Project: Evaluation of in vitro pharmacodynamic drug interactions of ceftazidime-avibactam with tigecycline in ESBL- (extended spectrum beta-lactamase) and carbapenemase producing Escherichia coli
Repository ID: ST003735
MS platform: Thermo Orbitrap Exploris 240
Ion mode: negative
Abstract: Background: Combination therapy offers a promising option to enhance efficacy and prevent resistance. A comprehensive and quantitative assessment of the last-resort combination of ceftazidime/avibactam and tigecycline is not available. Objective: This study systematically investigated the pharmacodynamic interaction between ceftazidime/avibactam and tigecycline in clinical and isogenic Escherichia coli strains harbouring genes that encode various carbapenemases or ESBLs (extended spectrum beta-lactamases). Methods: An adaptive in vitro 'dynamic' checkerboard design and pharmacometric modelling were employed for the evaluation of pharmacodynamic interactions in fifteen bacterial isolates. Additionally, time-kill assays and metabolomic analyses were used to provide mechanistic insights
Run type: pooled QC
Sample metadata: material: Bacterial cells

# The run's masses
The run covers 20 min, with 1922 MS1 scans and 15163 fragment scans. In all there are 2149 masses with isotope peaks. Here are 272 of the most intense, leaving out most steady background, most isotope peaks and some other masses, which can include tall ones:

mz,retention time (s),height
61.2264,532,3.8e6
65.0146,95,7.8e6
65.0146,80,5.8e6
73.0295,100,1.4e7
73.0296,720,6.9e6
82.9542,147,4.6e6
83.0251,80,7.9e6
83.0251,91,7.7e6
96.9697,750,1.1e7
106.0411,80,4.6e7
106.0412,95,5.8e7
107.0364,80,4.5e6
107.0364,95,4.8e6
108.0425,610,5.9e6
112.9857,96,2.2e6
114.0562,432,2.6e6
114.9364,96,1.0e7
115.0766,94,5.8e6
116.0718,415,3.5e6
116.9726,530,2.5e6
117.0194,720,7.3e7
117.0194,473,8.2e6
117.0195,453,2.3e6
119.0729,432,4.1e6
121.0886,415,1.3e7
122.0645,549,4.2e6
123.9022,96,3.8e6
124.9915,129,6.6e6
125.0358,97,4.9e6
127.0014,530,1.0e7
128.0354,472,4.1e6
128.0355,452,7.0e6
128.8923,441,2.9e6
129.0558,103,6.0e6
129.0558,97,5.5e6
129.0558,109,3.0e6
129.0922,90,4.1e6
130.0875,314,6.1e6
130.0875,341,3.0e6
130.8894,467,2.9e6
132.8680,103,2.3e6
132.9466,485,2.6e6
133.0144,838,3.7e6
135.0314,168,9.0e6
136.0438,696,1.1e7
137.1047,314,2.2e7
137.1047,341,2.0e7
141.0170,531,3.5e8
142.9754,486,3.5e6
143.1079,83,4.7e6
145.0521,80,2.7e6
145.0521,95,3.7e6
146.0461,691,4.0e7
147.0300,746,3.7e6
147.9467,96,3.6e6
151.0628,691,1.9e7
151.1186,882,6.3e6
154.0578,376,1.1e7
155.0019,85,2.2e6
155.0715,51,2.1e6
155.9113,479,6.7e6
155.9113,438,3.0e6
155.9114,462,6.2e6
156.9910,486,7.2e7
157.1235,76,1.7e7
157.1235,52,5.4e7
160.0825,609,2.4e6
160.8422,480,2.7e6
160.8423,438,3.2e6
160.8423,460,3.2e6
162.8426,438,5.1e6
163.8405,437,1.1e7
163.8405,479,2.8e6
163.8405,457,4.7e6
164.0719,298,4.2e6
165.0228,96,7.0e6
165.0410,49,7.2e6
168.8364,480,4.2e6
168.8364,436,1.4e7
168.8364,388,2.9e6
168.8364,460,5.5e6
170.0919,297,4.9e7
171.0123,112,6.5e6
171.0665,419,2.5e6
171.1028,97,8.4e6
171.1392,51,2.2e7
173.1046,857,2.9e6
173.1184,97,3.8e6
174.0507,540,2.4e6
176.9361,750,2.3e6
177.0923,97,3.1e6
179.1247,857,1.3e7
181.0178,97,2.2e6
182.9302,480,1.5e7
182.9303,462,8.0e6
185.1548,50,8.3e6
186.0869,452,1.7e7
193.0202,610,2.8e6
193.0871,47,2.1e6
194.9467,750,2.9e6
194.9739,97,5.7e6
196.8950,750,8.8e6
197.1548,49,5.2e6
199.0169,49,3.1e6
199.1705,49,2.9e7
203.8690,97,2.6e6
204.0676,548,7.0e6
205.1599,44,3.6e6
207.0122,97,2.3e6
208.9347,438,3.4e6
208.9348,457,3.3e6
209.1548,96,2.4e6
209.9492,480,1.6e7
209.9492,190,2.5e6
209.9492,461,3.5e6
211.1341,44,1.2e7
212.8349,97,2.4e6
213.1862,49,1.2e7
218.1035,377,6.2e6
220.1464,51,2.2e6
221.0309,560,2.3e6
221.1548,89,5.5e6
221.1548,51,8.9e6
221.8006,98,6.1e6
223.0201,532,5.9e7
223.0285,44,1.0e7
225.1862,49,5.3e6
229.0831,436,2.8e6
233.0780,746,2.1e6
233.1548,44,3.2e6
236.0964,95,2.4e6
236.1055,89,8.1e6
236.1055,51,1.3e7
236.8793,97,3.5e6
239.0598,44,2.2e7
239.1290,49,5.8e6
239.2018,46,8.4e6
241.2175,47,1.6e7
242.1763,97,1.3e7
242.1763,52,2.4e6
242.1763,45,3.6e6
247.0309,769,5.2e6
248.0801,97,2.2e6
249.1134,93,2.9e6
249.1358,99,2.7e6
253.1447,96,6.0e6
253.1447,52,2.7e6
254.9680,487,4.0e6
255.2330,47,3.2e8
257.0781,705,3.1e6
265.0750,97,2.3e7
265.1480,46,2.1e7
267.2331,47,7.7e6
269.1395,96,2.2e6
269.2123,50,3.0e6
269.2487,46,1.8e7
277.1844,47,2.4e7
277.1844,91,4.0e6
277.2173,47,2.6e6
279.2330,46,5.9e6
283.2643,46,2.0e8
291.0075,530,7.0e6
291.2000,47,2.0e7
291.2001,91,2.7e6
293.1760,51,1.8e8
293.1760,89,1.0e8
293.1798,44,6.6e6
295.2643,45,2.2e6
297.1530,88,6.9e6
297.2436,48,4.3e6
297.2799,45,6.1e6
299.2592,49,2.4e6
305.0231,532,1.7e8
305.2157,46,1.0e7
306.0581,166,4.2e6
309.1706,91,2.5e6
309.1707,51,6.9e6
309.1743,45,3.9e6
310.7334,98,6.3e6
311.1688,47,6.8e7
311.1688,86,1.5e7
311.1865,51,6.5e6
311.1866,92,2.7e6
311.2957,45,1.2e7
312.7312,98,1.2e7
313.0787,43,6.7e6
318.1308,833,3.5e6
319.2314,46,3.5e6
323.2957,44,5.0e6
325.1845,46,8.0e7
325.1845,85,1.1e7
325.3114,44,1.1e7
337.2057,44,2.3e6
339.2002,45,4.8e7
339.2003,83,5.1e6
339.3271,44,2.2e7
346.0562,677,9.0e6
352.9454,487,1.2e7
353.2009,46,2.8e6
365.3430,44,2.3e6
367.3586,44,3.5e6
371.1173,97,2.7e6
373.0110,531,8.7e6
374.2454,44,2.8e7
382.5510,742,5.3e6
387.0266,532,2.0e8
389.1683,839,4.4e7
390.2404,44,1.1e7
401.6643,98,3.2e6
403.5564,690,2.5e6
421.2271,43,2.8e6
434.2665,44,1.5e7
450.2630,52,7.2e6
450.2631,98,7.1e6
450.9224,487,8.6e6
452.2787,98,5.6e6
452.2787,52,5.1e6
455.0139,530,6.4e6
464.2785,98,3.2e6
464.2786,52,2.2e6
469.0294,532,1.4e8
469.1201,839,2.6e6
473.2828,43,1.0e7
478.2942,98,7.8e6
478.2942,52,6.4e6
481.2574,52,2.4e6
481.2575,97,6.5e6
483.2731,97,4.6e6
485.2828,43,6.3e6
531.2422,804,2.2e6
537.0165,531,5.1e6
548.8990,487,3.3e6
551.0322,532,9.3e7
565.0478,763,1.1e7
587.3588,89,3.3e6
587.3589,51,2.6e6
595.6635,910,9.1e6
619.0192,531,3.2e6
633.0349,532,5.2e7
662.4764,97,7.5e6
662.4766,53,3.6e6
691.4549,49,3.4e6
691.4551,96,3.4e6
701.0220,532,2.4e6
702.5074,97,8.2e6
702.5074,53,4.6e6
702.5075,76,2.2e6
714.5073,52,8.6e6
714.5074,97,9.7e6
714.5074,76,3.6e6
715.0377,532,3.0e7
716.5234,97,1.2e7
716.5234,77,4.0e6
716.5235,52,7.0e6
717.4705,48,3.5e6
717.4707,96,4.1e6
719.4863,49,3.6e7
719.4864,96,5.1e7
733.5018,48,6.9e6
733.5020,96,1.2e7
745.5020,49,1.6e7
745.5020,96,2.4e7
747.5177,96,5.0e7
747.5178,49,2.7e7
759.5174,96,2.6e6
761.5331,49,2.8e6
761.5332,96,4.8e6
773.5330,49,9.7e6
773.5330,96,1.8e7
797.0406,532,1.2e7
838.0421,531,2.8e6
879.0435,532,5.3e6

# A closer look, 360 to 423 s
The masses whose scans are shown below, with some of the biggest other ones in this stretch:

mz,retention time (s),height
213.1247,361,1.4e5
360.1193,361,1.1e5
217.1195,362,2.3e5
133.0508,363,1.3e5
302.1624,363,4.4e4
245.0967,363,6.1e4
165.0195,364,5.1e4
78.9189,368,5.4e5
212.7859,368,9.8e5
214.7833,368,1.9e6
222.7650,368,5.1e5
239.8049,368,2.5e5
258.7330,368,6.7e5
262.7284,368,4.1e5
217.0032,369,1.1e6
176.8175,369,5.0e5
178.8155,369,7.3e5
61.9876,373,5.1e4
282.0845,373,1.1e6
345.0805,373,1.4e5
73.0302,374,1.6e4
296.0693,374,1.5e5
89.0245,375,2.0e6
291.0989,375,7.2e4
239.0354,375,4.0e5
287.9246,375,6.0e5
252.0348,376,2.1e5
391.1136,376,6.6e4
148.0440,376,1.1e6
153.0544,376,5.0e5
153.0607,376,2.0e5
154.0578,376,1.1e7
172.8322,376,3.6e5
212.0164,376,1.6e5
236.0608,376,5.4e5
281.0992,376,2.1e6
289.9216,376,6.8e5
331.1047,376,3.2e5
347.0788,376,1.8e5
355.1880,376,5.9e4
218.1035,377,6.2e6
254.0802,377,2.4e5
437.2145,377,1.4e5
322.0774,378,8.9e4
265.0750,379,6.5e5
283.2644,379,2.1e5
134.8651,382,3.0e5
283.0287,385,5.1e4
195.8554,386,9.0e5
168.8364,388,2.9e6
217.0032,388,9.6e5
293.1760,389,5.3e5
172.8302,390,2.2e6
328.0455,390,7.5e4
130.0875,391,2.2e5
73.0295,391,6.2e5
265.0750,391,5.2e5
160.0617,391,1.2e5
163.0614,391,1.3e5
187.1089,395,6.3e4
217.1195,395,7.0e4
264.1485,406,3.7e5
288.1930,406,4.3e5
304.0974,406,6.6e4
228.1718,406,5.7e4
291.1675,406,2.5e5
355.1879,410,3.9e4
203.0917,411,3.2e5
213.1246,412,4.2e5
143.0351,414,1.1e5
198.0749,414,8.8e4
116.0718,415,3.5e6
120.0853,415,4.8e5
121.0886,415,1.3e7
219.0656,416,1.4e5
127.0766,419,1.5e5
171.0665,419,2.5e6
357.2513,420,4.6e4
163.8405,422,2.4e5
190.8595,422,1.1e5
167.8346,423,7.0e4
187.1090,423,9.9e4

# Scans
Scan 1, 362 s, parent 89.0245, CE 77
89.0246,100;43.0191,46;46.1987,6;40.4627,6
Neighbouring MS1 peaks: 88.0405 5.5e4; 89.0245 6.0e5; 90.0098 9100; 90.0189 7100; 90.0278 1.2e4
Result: Composition C3H5O3-; not identified further. This scan alone may not settle the call. Estimated probability 0.98.
Peak assignments:
  m/z 43.0191 C2H3O- (CH2O2 lost)
  m/z 89.0246 precursor

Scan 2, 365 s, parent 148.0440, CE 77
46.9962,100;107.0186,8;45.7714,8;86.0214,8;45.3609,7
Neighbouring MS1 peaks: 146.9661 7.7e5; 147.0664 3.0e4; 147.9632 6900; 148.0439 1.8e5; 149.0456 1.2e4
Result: C5H10NO2S-; most likely C5H11NO2S as [M-H]-. No structure assigned. Estimated probability 0.78.
Peak assignments:
  m/z 46.9962 CH3S-
Chance of each structure for C5H11NO2S [M-H]-:
  Methionine, CSCCC(N)C(=O)O, p=0.36
  CCSC(=O)NCCO (in silico), p=0.03
  none of these, p=0.61

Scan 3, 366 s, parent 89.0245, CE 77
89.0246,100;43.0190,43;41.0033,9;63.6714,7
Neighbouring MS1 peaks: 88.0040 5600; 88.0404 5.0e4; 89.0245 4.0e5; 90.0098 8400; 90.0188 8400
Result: Composition C3H5O3-; not identified further. Estimated probability 1.00.
Peak assignments:
  m/z 41.0033 C2HO- (CH4O2 lost)
  m/z 43.0190 C2H3O- (CH2O2 lost)
  m/z 89.0246 precursor

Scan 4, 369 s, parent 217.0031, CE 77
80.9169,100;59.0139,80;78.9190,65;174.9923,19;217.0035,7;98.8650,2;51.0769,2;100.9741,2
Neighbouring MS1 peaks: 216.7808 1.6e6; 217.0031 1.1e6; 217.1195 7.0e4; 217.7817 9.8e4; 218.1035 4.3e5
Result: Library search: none. No formula scored well. The spectrum may be mixed.

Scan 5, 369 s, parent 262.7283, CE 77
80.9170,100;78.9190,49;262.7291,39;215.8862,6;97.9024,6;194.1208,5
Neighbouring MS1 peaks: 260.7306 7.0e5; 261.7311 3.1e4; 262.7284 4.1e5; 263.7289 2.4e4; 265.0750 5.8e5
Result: Reads as inorganic or metal-containing ion. Estimated probability 0.65.

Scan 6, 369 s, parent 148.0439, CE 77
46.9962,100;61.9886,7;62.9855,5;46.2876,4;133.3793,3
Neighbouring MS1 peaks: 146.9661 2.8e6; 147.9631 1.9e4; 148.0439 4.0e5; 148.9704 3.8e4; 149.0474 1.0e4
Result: [M-H]- of C5H11NO2S: Methionine, CSCCC(N)C(=O)O. Estimated probability 0.90.
Peak assignments:
  m/z 46.9962 CH3S-
Chance of each structure for C5H11NO2S [M-H]-:
  Methionine, CSCCC(N)C(=O)O, p=0.90
  none of these, p=0.10

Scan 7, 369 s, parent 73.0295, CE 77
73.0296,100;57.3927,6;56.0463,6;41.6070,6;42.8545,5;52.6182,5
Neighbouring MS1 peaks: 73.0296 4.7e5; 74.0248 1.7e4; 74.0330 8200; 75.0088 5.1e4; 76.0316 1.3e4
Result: Composition C3H5O2-; not identified further. This ion alone may not settle the call.

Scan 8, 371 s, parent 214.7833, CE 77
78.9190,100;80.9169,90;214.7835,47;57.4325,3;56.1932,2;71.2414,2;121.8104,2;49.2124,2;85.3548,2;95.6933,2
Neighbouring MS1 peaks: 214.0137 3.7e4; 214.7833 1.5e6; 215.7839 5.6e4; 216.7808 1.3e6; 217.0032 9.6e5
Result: Reads as inorganic or metal-containing ion. This scan alone may not settle the call. Estimated probability 0.78.

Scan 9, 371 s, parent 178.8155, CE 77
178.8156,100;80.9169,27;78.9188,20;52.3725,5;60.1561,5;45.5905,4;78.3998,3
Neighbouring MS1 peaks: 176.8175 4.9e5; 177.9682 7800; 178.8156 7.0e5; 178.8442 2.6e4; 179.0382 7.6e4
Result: Reads as inorganic or metal-containing ion. This scan alone may not settle the call. Estimated probability 0.74.

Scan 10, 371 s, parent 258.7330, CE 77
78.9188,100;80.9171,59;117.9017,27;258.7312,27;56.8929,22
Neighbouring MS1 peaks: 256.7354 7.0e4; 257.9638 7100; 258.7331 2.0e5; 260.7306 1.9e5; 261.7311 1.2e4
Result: Reads as inorganic or metal-containing ion. Estimated probability 0.80.

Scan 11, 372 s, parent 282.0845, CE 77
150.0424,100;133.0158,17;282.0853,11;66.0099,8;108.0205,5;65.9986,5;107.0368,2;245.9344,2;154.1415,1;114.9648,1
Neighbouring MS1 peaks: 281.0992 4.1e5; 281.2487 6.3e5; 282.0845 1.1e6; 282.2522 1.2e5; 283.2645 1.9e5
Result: Likely Guanosine, Nc1nc2c(ncn2C2OC(CO)C(O)C2O)c(=O)[nH]1 (C10H13N5O5, [M-H]-). Estimated probability 0.83. Likely class: Purine nucleosides.
Peak assignments:
  m/z 65.9986 C3NO-
  m/z 108.0205 C4H2N3O-
  m/z 150.0424 C5H4N5O-
  m/z 282.0853 precursor
Chance of each structure for C10H13N5O5 [M-H]-:
  Guanosine, Nc1nc2c(ncn2C2OC(CO)C(O)C2O)c(=O)[nH]1, p=0.83
  none of these, p=0.17

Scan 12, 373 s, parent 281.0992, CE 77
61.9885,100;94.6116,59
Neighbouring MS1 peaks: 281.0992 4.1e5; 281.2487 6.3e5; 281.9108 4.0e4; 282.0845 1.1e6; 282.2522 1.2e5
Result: Tentative composition C9H17N2O8-. This scan alone may not settle the call. Estimated probability 0.87. The spectrum may be mixed.

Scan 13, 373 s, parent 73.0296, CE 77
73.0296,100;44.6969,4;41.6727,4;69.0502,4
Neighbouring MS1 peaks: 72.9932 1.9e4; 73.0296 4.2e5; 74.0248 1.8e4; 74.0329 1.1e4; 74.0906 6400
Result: Composition C3H5O2-; not identified further. This scan alone may not settle the call.

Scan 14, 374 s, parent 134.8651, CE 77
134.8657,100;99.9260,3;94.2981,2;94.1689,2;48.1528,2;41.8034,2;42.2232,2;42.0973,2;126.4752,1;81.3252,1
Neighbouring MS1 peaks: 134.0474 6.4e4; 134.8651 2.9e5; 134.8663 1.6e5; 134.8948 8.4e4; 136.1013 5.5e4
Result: Reads as inorganic or metal-containing ion. This scan alone may not settle the call. Estimated probability 0.78.

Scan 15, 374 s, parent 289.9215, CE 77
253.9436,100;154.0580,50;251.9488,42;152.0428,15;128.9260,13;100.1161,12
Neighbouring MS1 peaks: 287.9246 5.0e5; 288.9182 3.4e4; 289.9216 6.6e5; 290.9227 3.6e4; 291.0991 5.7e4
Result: Reads as inorganic or metal-containing ion. Estimated probability 0.80.

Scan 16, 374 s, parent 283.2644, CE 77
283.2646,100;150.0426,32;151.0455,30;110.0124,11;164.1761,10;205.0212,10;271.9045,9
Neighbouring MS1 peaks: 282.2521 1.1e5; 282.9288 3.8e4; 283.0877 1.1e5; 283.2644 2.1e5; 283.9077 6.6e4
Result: Tentative composition C18H35O2-. The spectrum may be mixed.

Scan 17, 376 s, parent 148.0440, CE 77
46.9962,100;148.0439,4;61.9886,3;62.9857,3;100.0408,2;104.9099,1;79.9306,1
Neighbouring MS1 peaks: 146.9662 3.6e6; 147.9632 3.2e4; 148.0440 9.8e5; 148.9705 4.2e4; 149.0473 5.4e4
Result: [M-H]- of C5H11NO2S: Methionine, CSCCC(N)C(=O)O. Estimated probability 0.90. Likely class: Carboxylic acids and derivatives.
Peak assignments:
  m/z 46.9962 CH3S-
  m/z 148.0439 precursor
Chance of each structure for C5H11NO2S [M-H]-:
  Methionine, CSCCC(N)C(=O)O, p=0.90
  none of these, p=0.10

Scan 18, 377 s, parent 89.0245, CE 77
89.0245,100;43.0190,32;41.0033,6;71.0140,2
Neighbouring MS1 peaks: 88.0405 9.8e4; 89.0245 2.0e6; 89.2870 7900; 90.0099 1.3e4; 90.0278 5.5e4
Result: Composition C3H5O3-; not identified further. Estimated probability 1.00.
Peak assignments:
  m/z 41.0033 C2HO- (CH4O2 lost)
  m/z 43.0190 C2H3O- (CH2O2 lost)
  m/z 71.0140 C3H3O2- (H2O lost)
  m/z 89.0245 precursor

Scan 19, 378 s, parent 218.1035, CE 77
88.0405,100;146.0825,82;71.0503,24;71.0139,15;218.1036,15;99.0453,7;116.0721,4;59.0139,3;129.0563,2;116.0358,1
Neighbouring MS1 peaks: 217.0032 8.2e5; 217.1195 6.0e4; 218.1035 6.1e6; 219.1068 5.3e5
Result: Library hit: pantothenic acid; C9H17NO5; [M-H]-; CC(C)(CO)C(O)C(=O)NCCC(=O)O.
Peak assignments:
  m/z 59.0139 C2H3O2- acetate or sugar cross-ring ion
  m/z 71.0139 C3H3O2-
  m/z 71.0503 C4H7O-
  m/z 88.0405 C3H6NO2-
  m/z 99.0453 C5H7O2-
  m/z 116.0358 C4H6NO3-
  m/z 116.0721 C5H10NO2-
  m/z 129.0563 C6H9O3- (C3H7NO2 lost)
  m/z 146.0825 C6H12NO3- (C3H4O2 lost)
  m/z 218.1036 precursor

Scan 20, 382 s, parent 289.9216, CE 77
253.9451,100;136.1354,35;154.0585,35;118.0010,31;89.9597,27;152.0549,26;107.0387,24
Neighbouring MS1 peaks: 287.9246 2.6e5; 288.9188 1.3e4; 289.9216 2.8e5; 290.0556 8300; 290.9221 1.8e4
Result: Reads as inorganic or metal-containing ion. This scan alone may not settle the call. Estimated probability 0.78.

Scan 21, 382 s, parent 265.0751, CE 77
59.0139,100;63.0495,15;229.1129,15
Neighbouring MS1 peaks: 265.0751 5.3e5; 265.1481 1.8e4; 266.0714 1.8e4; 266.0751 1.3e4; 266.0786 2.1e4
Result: C10H17O6S-; most likely C10H18O6S as [M-H]-. No structure assigned. This scan alone may not settle the call. Estimated probability 0.73.
Peak assignments:
  m/z 59.0139 C2H3O2-

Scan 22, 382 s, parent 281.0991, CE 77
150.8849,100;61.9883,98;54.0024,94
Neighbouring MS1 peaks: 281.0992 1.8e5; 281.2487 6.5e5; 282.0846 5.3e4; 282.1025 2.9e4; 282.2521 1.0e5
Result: Elutes with scan 19, and together they fit one molecule, C9H17NO5, as [M-H]- there and [M+NO3]- here. The ion is then C9H17N2O8-.

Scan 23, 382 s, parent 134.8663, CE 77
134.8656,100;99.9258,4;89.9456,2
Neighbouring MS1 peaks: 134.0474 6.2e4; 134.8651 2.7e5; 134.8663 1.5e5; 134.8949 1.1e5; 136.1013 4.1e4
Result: Reads as inorganic or metal-containing ion. Estimated probability 0.80. The spectrum may be mixed.

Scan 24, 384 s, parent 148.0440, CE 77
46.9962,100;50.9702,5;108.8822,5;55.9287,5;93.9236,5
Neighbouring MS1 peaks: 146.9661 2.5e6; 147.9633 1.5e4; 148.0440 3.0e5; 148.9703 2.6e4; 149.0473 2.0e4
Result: [M-H]- of C5H11NO2S; best candidate, uncertain: Methionine, CSCCC(N)C(=O)O. Estimated probability 0.60.
Peak assignments:
  m/z 46.9962 CH3S-
Chance of each structure for C5H11NO2S [M-H]-:
  Methionine, CSCCC(N)C(=O)O, p=0.60
  none of these, p=0.40

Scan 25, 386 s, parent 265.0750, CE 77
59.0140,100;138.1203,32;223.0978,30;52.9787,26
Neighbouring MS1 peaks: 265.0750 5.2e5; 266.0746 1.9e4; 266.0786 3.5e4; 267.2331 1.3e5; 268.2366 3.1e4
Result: C10H17O6S-; most likely C10H18O6S as [M-H]-. No structure assigned. This scan alone may not settle the call. Estimated probability 0.73.
Peak assignments:
  m/z 59.0140 C2H3O2-

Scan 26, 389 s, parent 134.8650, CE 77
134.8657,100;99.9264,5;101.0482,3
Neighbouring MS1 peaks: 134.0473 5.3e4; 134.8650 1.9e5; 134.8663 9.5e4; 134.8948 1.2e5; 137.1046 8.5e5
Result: Reads as inorganic or metal-containing ion. This scan alone may not settle the call. Estimated probability 0.78. The spectrum may be mixed.

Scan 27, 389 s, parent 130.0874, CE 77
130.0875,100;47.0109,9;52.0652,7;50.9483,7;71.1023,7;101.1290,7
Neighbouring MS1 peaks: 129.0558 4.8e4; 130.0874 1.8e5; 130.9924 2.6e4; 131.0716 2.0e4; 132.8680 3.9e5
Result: Composition C6H12NO2-; not identified further.

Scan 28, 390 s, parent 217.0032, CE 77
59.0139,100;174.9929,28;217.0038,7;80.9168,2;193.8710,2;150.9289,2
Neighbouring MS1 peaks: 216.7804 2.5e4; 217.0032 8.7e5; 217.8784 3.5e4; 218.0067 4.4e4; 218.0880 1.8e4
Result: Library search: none. Ranked ion formulas (unconfirmed): C4H11O6P2-, score 0.29. Precursor loses C2H2O to 174.9929.

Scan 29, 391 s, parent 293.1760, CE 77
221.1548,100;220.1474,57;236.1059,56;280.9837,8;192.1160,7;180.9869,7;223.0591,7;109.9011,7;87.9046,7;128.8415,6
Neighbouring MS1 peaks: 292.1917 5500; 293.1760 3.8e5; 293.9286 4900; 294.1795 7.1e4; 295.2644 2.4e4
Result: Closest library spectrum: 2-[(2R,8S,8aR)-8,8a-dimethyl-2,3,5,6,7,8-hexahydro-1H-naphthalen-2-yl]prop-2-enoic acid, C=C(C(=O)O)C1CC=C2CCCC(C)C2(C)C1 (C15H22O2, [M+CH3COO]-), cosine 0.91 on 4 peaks; too weak to name it. Ranked ion formulas (unconfirmed): C17H25O4-, score 0.89.

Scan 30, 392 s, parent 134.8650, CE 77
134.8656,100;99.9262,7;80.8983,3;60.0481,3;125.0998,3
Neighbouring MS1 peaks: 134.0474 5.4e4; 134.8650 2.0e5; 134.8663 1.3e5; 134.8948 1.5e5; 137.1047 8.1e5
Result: Reads as inorganic or metal-containing ion. This scan alone may not settle the call. Estimated probability 0.78. The spectrum may be mixed.

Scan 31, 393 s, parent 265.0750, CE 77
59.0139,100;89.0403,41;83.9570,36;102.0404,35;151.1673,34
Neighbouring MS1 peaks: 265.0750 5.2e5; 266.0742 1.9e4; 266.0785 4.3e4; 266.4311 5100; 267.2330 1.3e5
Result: Tentative composition C10H17O6S-. This scan alone may not settle the call. Estimated probability 0.72.
Peak assignments:
  m/z 59.0139 C2H3O2-
  m/z 89.0403 C7H5-

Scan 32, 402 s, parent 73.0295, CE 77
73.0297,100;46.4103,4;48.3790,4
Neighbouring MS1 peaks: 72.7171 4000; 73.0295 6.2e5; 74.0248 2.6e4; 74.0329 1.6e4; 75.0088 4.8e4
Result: Composition C3H5O2-; not identified further. This scan alone may not settle the call.

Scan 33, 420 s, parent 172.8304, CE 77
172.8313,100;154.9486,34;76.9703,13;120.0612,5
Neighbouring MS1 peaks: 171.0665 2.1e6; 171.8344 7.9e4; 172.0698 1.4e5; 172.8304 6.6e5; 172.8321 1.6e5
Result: Reads as inorganic or metal-containing ion. This scan alone may not settle the call. Estimated probability 0.78.

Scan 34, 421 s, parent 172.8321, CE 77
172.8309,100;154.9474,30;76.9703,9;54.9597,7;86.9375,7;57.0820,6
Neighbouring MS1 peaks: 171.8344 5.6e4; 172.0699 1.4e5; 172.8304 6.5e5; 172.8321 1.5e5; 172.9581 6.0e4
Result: Reads as inorganic or metal-containing ion. Estimated probability 0.65.

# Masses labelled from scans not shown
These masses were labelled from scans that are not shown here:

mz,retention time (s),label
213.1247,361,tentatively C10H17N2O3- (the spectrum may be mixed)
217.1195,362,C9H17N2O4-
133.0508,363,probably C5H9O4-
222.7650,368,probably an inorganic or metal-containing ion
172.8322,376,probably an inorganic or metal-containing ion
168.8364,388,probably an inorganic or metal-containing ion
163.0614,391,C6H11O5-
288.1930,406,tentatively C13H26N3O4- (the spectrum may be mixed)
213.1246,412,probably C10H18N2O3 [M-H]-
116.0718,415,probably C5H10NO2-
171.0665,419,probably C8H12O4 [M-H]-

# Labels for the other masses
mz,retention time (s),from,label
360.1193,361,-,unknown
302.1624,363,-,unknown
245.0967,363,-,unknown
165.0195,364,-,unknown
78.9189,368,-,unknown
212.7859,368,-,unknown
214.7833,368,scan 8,probably an inorganic or metal-containing ion
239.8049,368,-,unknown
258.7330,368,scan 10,probably an inorganic or metal-containing ion
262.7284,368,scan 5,probably an inorganic or metal-containing ion
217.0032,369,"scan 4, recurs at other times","unknown (perhaps background, or a peak's tail)"
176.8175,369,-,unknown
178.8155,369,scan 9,probably an inorganic or metal-containing ion
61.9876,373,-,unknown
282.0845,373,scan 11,"likely Guanosine, C10H13N5O5 [M-H]-"
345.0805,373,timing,probably [M+NO3]- of the molecule that gives 282.0845 (likely Guanosine)
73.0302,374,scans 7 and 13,probably C3H5O2-
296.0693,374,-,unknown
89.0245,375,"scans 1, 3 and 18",probably C3H5O3-
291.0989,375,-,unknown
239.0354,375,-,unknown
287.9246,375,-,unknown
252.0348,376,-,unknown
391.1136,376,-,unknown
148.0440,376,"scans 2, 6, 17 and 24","Methionine, C5H11NO2S [M-H]-"
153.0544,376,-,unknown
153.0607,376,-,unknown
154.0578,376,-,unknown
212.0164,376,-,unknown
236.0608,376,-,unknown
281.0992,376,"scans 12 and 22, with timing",probably [M+NO3]- of the molecule that gives 218.1035 (putatively pantothenic acid)
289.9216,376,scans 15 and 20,probably an inorganic or metal-containing ion
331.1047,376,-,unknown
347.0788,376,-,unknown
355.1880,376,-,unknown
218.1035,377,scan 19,"putatively pantothenic acid, C9H17NO5 [M-H]-"
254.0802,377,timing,probably [M+Cl]- of the molecule that gives 218.1035 (putatively pantothenic acid)
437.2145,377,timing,probably [2M-H]- of the molecule that gives 218.1035 (putatively pantothenic acid)
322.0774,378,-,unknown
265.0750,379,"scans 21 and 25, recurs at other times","probably C10H18O6S [M-H]- (perhaps background, or a peak's tail)"
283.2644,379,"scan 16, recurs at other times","tentatively C18H35O2- (the spectrum may be mixed) (perhaps background, or a peak's tail)"
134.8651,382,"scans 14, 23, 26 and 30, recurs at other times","probably an inorganic or metal-containing ion (perhaps background, or a peak's tail)"
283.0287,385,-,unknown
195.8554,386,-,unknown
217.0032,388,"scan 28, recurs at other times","unknown (perhaps background, or a peak's tail)"
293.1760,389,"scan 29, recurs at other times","unknown (perhaps background, or a peak's tail)"
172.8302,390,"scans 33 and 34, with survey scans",probably an isotope peak of 170.8334
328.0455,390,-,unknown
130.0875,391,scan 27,probably C6H12NO2-
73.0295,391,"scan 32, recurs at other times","probably C3H5O2- (perhaps background, or a peak's tail)"
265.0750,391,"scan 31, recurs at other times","tentatively C10H17O6S- (perhaps background, or a peak's tail)"
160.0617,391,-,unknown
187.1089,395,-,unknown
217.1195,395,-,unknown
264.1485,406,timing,probably [M+Cl]- of the molecule that gives 288.1930 (tentatively C11H23N3O2)
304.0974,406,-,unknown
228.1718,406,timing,probably [M-H]- of the molecule that gives 288.1930 (tentatively C11H23N3O2)
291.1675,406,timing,probably [M+NO3]- of the molecule that gives 288.1930 (tentatively C11H23N3O2)
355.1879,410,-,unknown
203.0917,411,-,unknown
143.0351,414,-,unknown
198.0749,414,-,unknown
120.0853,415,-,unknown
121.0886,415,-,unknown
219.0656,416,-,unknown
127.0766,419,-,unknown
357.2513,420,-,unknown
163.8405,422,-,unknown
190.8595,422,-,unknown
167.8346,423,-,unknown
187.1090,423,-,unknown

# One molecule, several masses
- At 373 s, 2 masses probably come from one molecule, likely Guanosine (C10H13N5O5): 282.0845 [M-H]- and 345.0805 [M+NO3]-.
- At 377 s, 4 masses probably come from one molecule, putatively pantothenic acid (C9H17NO5): 218.1035 [M-H]-, 254.0802 [M+Cl]-, 281.0992 [M+NO3]- and 437.2145 [2M-H]-.
- At 406 s, 4 masses probably come from one molecule, C11H23N3O2: 288.1930 [M+CH3COO]-, 228.1718 [M-H]-, 264.1485 [M+Cl]- and 291.1675 [M+NO3]-.